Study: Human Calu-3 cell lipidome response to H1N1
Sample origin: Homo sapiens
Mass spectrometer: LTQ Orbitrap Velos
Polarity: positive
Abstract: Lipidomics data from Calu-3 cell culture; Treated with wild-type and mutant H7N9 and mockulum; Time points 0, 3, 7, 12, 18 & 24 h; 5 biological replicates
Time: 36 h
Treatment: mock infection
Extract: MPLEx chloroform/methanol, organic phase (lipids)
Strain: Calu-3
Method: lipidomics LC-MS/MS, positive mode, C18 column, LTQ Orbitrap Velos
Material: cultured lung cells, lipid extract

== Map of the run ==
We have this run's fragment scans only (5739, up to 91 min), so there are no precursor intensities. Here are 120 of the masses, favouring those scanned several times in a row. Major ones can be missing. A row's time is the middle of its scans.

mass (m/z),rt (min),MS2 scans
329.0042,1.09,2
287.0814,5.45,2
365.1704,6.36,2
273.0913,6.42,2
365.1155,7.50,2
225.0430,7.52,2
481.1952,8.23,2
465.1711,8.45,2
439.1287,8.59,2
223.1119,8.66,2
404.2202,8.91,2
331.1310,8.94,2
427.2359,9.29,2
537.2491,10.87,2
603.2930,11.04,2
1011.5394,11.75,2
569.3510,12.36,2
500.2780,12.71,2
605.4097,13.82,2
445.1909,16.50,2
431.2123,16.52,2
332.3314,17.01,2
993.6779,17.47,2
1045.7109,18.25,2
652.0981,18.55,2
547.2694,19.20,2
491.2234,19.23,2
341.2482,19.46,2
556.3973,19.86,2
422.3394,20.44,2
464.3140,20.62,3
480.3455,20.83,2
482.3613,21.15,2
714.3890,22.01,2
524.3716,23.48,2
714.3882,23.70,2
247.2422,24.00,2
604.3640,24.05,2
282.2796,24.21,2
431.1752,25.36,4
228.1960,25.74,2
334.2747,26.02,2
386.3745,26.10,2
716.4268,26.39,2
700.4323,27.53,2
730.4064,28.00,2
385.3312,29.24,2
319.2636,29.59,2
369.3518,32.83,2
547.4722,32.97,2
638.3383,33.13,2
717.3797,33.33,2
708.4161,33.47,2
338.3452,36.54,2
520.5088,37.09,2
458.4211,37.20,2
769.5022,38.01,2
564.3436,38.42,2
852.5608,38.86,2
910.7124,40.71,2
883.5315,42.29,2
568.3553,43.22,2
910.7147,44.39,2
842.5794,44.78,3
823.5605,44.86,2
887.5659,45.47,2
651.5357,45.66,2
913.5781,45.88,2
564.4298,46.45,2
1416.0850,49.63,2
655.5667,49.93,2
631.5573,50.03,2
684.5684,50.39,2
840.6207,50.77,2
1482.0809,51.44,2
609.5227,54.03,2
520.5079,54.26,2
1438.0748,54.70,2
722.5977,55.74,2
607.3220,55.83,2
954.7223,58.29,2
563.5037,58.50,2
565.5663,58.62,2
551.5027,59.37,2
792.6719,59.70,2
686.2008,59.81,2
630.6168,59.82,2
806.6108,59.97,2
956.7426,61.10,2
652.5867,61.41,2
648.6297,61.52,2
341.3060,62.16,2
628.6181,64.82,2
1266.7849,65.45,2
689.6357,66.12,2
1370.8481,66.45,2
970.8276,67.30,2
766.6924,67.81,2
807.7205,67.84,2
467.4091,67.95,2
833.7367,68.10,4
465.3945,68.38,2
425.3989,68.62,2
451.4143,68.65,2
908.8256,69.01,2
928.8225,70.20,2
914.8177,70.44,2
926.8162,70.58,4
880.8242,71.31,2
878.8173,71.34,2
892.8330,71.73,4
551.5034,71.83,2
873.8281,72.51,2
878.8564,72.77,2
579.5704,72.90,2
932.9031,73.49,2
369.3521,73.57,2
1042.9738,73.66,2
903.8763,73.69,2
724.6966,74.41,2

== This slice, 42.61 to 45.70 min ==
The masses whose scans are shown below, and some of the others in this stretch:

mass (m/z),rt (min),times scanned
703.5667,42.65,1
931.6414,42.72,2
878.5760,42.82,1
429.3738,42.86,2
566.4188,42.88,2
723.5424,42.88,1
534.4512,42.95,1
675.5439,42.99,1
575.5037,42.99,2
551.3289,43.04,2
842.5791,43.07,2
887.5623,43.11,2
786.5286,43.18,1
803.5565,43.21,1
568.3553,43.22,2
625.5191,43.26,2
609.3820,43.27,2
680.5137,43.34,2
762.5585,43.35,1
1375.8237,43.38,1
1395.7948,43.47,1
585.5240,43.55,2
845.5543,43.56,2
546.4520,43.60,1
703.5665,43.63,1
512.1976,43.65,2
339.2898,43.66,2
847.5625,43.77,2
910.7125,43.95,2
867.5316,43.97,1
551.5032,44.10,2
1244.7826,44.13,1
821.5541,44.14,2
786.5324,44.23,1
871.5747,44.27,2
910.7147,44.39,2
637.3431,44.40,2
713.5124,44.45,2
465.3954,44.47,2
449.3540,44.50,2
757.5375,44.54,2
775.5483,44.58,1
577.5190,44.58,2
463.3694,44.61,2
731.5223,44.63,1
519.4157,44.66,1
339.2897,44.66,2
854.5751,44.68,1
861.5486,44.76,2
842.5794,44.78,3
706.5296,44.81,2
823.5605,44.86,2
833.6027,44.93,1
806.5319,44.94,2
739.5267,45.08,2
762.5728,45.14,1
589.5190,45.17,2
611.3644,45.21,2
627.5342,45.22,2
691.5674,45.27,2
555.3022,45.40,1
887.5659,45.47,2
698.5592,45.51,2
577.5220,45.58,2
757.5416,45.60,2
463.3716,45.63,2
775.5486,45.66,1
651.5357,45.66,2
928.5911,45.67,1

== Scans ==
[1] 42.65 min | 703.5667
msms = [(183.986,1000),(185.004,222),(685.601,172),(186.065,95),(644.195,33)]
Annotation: Tentative composition C39H78N2O6P+. What was isolated is the M+2 isotope of that ion.

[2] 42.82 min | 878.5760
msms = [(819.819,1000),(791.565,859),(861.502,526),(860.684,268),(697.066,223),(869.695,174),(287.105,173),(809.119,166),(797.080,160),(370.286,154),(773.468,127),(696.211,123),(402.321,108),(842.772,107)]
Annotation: Tentative composition C45H85NO13P+. Some main peaks are unassigned, so the spectrum may be mixed.

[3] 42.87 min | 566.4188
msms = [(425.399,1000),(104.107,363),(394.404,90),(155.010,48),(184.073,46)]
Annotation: [M+H]+ of LPE 24:0, C29H60NO7P (rule-based lipid annotation).
Fragment ions: 425.399 C27H53O3+ loss of C2H8NO4P | 394.404 C26H52NO+ loss of C3H9O6P | 155.010 C3H8O5P+

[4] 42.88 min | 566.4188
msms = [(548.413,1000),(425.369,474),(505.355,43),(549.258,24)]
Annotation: Ion formula C29H61NO7P+; adduct and structure open. This scan alone may not settle the call.

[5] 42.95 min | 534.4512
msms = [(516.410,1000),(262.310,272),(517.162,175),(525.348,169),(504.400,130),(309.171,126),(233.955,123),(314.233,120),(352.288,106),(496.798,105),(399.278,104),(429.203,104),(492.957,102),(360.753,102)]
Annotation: Tentative composition C33H60NO4+.

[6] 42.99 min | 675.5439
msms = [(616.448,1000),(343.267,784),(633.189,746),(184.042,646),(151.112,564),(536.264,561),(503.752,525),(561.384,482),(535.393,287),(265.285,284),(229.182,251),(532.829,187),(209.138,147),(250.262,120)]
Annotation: Tentative composition C37H76N2O6P+. This scan alone may not settle the call.

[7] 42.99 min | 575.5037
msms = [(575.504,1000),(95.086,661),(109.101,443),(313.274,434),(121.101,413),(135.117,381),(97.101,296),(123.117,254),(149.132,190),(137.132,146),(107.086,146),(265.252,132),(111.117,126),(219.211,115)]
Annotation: Ion formula C37H67O4+; adduct and structure open. Class: Glycerolipids.
Fragment ions: 575.504 precursor | 313.274 C19H37O3+ | 265.252 C18H33O+ | 219.211 C16H27+ | 149.132 C11H17+ | 137.132 C10H17+ | 135.117 C10H15+ | 123.117 C9H15+ | 121.101 C9H13+ | 111.117 C8H15+ | 109.101 C8H13+ | 107.086 C8H11+ | 97.101 C7H13+ | 95.086 C7H11+

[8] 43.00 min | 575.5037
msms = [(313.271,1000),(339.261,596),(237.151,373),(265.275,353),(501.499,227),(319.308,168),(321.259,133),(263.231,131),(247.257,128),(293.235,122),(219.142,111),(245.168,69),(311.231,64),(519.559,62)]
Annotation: Tentative composition C37H67O4+.

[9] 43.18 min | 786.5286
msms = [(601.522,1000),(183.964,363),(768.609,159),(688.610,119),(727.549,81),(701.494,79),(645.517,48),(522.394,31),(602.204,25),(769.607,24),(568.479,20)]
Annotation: Fragments are those of a phosphatidylserine. Mass fits PS 36:3, C42H76NO10P, as [M+H]+. Sum composition; the individual chains are not resolved.
Fragment ions: 183.964 C2H3NO7P+

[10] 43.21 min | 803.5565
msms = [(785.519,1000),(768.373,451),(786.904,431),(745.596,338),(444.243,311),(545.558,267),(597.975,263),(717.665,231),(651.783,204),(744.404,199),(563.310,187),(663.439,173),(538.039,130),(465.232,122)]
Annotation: Tentative composition C42H80N2O10P+. This ion alone may not settle the call.

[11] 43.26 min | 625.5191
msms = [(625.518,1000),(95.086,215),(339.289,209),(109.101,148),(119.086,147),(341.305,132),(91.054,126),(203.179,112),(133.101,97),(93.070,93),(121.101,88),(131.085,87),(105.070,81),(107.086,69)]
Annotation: C41H69O4+; most likely C41H70O5 as [M+H-H2O]+. No structure assigned. Class: Glycerolipids.
Fragment ions: 625.518 precursor | 341.305 C21H41O3+ | 339.289 C21H39O3+ | 203.179 C15H23+ | 133.101 C10H13+ | 131.085 C10H11+ | 121.101 C9H13+ | 119.086 C9H11+ | 109.101 C8H13+ | 107.086 C8H11+ | 105.070 C8H9+ | 95.086 C7H11+ | 93.070 C7H9+ | 91.054 C7H7+

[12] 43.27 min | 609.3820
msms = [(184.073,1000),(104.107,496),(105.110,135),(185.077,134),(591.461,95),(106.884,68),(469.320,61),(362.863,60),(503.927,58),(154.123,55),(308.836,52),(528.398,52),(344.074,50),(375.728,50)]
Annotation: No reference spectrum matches. No confident formula. By mass alone: 154.123 C9H16NO+, 104.107 C5H14NO+.

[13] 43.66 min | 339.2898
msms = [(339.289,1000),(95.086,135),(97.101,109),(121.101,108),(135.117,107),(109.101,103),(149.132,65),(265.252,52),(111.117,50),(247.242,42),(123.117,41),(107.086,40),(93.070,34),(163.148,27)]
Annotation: Lipid MG 18:1 (C21H40O4, [M+H-H2O]+), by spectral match. (monoacylglycerol).
Fragment ions: 339.289 precursor | 265.252 C18H33O+ loss of C3H6O2 | 247.242 C18H31+ loss of C3H8O3 | 163.148 C12H19+ loss of C9H20O3 | 149.132 C11H17+ loss of C10H22O3 | 135.117 C10H15+ | 123.117 C9H15+ | 121.101 C9H13+ | 111.117 C8H15+ | 109.101 C8H13+ | 107.086 C8H11+ | 97.101 C7H13+ | 95.086 C7H11+ | 93.070 C7H9+

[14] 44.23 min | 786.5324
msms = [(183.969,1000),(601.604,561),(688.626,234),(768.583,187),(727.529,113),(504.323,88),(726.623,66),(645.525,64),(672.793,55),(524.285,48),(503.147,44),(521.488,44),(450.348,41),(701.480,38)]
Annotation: Tentative composition C42H77NO10P+. This scan alone may not settle the call. Some main peaks are unassigned, so the spectrum may be mixed.

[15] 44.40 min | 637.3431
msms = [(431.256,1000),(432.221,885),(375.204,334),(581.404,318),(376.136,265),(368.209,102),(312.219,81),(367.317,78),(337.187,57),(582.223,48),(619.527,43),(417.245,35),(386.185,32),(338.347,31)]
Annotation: C36H42FN8O2+ fits the precursor's mass; [M+H]+ of C36H41FN8O2. Structure not assigned.
Fragment ions: 376.136 C26H17FN2+• | 375.204 C20H23N8+ | 368.209 C20H26N5O2+ | 337.187 C17H21N8+

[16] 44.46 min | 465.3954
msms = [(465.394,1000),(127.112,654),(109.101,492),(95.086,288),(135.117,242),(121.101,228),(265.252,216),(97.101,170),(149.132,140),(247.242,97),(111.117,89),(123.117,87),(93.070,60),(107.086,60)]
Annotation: C29H53O4+; most likely C29H54O5 as [M+H-H2O]+. No structure assigned. Class: Glycerolipids.
Fragment ions: 465.394 precursor | 265.252 C18H33O+ | 247.242 C18H31+ | 149.132 C11H17+ | 135.117 C10H15+ | 127.112 C8H15O+ | 123.117 C9H15+ | 121.101 C9H13+ | 111.117 C8H15+ | 109.101 C8H13+ | 107.086 C8H11+ | 97.101 C7H13+ | 95.086 C7H11+ | 93.070 C7H9+

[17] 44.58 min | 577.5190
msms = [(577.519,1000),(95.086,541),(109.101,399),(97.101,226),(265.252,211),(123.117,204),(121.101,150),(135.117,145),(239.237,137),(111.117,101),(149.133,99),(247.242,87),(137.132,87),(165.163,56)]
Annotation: Ion formula C37H69O4+; adduct and structure open. Class: Glycerolipids.
Fragment ions: 577.519 precursor | 265.252 C18H33O+ | 247.242 C18H31+ | 239.237 C16H31O+ | 165.163 C12H21+ | 149.133 C11H17+ | 137.132 C10H17+ | 135.117 C10H15+ | 123.117 C9H15+ | 121.101 C9H13+ | 111.117 C8H15+ | 109.101 C8H13+ | 97.101 C7H13+ | 95.086 C7H11+

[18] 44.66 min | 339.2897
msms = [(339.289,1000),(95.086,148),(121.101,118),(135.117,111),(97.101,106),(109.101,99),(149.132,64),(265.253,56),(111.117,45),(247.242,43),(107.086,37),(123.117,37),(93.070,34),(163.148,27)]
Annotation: C21H40O4, seen as [M+H-H2O]+: MG 18:1. Compound class: monoacylglycerol.
Fragment ions: 339.289 precursor | 265.253 C18H33O+ loss of C3H6O2 | 247.242 C18H31+ loss of C3H8O3 | 163.148 C12H19+ loss of C9H20O3 | 149.132 C11H17+ loss of C10H22O3 | 135.117 C10H15+ | 123.117 C9H15+ | 121.101 C9H13+ | 111.117 C8H15+ | 109.101 C8H13+ | 107.086 C8H11+ | 97.101 C7H13+ | 95.086 C7H11+ | 93.070 C7H9+

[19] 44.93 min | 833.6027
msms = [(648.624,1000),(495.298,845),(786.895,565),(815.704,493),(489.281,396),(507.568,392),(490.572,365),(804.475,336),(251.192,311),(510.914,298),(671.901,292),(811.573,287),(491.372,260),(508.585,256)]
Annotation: Tentative composition C44H86N2O10P+. This ion alone may not settle the call.

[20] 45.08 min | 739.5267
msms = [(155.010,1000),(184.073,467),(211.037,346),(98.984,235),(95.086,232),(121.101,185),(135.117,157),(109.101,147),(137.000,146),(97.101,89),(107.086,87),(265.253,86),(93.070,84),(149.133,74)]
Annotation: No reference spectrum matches. Tentative formulas, best first: C42H76O8P+, score 0.61. If right, neutral C42H75O8P, [M+H]+. Under C42H76O8P+: assigned product ions: 265.253 C18H33O+, 211.037 C6H12O6P+, 155.010 C3H8O5P+, 149.133 C11H17+, 137.000 C3H6O4P+, 135.117 C10H15+, 121.101 C9H13+, 109.101 C8H13+, 107.086 C8H11+, 98.984 H4O4P+, 97.101 C7H13+, 95.086 C7H11+, 93.070 C7H9+.

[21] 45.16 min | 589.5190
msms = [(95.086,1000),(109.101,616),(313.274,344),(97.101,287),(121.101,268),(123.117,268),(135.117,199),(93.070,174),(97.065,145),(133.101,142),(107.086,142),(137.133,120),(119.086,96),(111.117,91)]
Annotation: Ion formula C38H69O4+; adduct and structure open. Class: Glycerolipids.
Fragment ions: 313.274 C19H37O3+ | 137.133 C10H17+ | 135.117 C10H15+ | 133.101 C10H13+ | 123.117 C9H15+ | 121.101 C9H13+ | 119.086 C9H11+ | 111.117 C8H15+ | 109.101 C8H13+ | 107.086 C8H11+ | 97.101 C7H13+ | 97.065 C6H9O+ | 95.086 C7H11+ | 93.070 C7H9+

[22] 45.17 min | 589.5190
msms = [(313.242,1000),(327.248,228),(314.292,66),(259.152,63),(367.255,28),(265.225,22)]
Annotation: Ion formula C38H69O4+; adduct and structure open. This scan alone may not settle the call. Some main peaks are unassigned, so the spectrum may be mixed.

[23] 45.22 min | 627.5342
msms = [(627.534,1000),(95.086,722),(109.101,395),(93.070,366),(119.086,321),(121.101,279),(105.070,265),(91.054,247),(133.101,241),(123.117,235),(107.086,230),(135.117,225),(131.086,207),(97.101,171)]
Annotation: C41H71O4+; most likely C41H72O5 as [M+H-H2O]+. No structure assigned. Class: Glycerolipids.
Fragment ions: 627.534 precursor | 135.117 C10H15+ | 133.101 C10H13+ | 131.086 C10H11+ | 123.117 C9H15+ | 121.101 C9H13+ | 119.086 C9H11+ | 109.101 C8H13+ | 107.086 C8H11+ | 105.070 C8H9+ | 97.101 C7H13+ | 95.086 C7H11+ | 93.070 C7H9+ | 91.054 C7H7+

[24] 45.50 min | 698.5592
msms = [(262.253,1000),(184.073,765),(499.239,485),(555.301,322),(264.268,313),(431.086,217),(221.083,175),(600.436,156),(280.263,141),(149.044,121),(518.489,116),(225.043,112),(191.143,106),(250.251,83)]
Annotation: [M+H]+ of HexCer 34:2;O2, C40H75NO8 (rule-based lipid annotation). Only the total of carbons and double bonds is known.
Fragment ions: 280.263 C18H34NO+ | 264.268 C18H34N+ | 262.253 C18H32N+ | 221.083 C15H11NO+• | 191.143 C13H19O+ | 149.044 C5H9O5+

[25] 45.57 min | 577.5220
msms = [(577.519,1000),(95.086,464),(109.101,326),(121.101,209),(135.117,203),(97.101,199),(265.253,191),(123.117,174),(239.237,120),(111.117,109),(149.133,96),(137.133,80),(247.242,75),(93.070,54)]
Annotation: Ion formula C37H69O4+; adduct and structure open. Class: Glycerolipids.
Fragment ions: 577.519 precursor | 265.253 C18H33O+ | 247.242 C18H31+ | 239.237 C16H31O+ | 149.133 C11H17+ | 137.133 C10H17+ | 135.117 C10H15+ | 123.117 C9H15+ | 121.101 C9H13+ | 111.117 C8H15+ | 109.101 C8H13+ | 97.101 C7H13+ | 95.086 C7H11+ | 93.070 C7H9+

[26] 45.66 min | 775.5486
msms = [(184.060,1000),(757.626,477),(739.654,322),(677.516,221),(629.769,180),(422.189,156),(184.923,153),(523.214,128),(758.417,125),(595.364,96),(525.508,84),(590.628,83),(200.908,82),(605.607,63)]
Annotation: Tentative composition C42H80O10P+. This ion alone may not settle the call.

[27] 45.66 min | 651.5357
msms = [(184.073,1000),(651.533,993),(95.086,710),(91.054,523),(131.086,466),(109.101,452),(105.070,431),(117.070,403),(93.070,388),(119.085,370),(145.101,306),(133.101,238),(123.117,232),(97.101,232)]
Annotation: Level 4: C43H71O4+.
Fragment ions: 651.533 precursor | 145.101 C11H13+ | 133.101 C10H13+ | 131.086 C10H11+ | 123.117 C9H15+ | 119.085 C9H11+ | 117.070 C9H9+ | 109.101 C8H13+ | 105.070 C8H9+ | 97.101 C7H13+ | 95.086 C7H11+ | 93.070 C7H9+ | 91.054 C7H7+

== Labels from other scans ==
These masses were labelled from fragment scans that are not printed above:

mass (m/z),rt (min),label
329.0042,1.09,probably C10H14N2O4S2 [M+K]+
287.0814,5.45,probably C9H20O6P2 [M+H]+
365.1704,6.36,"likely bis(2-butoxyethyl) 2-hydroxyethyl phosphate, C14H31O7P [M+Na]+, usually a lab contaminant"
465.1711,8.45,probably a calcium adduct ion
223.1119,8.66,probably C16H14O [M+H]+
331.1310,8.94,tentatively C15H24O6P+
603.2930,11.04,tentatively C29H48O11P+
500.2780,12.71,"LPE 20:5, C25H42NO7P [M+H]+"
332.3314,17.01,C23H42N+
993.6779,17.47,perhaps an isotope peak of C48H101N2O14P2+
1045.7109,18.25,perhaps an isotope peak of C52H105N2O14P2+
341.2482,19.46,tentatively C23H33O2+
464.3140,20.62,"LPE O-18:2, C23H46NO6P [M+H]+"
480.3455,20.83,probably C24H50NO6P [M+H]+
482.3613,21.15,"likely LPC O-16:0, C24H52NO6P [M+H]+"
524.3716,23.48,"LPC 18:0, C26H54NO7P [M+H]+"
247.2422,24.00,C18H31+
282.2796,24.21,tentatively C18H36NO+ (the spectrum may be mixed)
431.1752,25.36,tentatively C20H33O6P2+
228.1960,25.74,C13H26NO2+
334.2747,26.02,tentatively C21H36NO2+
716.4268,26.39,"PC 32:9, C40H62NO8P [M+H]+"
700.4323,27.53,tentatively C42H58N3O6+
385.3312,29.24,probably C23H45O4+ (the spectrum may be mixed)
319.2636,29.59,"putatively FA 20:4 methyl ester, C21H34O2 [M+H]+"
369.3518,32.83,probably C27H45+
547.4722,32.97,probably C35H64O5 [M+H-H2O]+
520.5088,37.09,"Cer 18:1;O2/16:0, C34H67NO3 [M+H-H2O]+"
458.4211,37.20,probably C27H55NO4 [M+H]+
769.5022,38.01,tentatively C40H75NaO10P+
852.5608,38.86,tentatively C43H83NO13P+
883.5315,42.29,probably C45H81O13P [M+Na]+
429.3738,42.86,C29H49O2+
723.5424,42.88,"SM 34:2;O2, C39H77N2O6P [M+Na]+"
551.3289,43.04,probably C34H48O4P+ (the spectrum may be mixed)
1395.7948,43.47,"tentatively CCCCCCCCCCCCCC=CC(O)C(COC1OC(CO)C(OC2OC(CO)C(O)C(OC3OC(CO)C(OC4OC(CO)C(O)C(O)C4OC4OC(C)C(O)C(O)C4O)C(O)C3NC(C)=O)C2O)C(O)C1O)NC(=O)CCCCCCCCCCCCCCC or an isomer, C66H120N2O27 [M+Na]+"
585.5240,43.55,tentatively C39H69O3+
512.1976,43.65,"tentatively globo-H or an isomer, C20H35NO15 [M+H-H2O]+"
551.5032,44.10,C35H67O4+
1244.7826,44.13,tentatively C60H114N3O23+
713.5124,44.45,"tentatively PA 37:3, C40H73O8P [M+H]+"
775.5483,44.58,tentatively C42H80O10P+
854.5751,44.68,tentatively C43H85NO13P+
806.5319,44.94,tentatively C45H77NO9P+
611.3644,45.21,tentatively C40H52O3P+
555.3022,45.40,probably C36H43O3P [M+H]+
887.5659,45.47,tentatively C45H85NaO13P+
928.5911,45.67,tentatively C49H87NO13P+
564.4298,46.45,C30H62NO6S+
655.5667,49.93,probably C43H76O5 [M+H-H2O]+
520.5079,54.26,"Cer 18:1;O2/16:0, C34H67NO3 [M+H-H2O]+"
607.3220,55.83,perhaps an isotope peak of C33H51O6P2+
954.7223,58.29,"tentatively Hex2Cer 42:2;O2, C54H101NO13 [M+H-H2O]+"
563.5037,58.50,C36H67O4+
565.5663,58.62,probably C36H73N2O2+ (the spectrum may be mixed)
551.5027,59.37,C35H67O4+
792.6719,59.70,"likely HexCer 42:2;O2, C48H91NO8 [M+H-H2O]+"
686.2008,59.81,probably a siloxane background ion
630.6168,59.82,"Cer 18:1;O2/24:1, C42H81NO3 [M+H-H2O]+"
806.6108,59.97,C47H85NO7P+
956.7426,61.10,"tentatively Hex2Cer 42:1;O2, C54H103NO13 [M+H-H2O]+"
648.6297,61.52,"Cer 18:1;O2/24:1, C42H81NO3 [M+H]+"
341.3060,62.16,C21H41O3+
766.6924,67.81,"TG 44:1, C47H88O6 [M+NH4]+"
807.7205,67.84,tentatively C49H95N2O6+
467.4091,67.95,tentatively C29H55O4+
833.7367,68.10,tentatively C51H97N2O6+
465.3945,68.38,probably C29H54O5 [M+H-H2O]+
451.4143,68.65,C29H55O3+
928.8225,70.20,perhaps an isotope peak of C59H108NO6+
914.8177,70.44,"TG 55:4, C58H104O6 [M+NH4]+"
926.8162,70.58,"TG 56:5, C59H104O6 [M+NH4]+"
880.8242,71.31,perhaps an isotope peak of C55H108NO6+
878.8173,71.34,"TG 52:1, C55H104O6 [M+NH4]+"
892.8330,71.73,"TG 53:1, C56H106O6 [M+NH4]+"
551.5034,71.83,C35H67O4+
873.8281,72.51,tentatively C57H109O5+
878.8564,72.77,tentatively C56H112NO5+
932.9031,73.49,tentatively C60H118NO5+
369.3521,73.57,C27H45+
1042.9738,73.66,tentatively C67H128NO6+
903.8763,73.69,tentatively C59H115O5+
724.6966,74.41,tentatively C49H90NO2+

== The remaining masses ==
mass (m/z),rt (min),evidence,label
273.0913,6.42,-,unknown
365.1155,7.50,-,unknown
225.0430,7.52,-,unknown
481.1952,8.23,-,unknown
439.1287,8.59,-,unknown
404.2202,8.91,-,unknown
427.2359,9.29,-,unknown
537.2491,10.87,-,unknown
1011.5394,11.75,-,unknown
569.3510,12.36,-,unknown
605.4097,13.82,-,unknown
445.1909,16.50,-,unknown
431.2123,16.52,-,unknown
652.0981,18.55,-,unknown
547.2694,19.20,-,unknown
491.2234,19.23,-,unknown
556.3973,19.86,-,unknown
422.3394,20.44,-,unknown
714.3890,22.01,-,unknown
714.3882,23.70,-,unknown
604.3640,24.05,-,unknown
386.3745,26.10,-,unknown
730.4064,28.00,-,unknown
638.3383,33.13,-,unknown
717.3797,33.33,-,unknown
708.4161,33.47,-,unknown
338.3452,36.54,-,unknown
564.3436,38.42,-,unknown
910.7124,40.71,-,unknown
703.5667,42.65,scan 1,perhaps an isotope peak of C39H78N2O6P+
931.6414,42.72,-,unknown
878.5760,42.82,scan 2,tentatively C45H85NO13P+ (the spectrum may be mixed)
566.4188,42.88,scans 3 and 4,"LPE 24:0, C29H60NO7P [M+H]+"
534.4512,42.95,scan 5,tentatively C33H60NO4+
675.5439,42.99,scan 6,tentatively C37H76N2O6P+
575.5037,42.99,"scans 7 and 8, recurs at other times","C37H67O4+ (perhaps background, or a peak's tail)"
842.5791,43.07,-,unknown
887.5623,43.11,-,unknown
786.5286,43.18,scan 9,"PS 36:3, C42H76NO10P [M+H]+"
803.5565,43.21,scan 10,tentatively C42H80N2O10P+
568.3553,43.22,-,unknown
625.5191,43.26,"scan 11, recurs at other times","probably C41H70O5 [M+H-H2O]+ (perhaps background, or a peak's tail)"
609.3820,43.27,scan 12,unknown
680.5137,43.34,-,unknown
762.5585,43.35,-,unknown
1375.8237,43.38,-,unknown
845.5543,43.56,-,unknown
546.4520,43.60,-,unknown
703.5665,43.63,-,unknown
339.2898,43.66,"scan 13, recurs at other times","putatively MG 18:1, C21H40O4 [M+H-H2O]+ (perhaps background, or a peak's tail)"
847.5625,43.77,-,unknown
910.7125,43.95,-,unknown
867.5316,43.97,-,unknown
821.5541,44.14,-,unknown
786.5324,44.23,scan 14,tentatively C42H77NO10P+ (the spectrum may be mixed)
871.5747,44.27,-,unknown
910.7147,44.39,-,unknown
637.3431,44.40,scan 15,probably C36H41FN8O2 [M+H]+
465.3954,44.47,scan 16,probably C29H54O5 [M+H-H2O]+
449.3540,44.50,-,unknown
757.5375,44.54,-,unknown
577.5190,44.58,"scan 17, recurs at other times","C37H69O4+ (perhaps background, or a peak's tail)"
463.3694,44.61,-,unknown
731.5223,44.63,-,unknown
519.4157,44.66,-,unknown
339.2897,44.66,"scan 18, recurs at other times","putatively MG 18:1, C21H40O4 [M+H-H2O]+ (perhaps background, or a peak's tail)"
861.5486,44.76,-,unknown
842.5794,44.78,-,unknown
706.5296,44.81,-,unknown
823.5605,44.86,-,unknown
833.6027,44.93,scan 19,tentatively C44H86N2O10P+
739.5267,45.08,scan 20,unknown
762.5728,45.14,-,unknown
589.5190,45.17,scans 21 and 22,C38H69O4+
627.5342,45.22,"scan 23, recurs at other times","probably C41H72O5 [M+H-H2O]+ (perhaps background, or a peak's tail)"
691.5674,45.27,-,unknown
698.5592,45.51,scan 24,"HexCer 34:2;O2, C40H75NO8 [M+H]+"
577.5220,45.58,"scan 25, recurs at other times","C37H69O4+ (perhaps background, or a peak's tail)"
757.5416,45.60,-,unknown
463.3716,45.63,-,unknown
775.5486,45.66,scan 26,tentatively C42H80O10P+
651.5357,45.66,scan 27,C43H71O4+
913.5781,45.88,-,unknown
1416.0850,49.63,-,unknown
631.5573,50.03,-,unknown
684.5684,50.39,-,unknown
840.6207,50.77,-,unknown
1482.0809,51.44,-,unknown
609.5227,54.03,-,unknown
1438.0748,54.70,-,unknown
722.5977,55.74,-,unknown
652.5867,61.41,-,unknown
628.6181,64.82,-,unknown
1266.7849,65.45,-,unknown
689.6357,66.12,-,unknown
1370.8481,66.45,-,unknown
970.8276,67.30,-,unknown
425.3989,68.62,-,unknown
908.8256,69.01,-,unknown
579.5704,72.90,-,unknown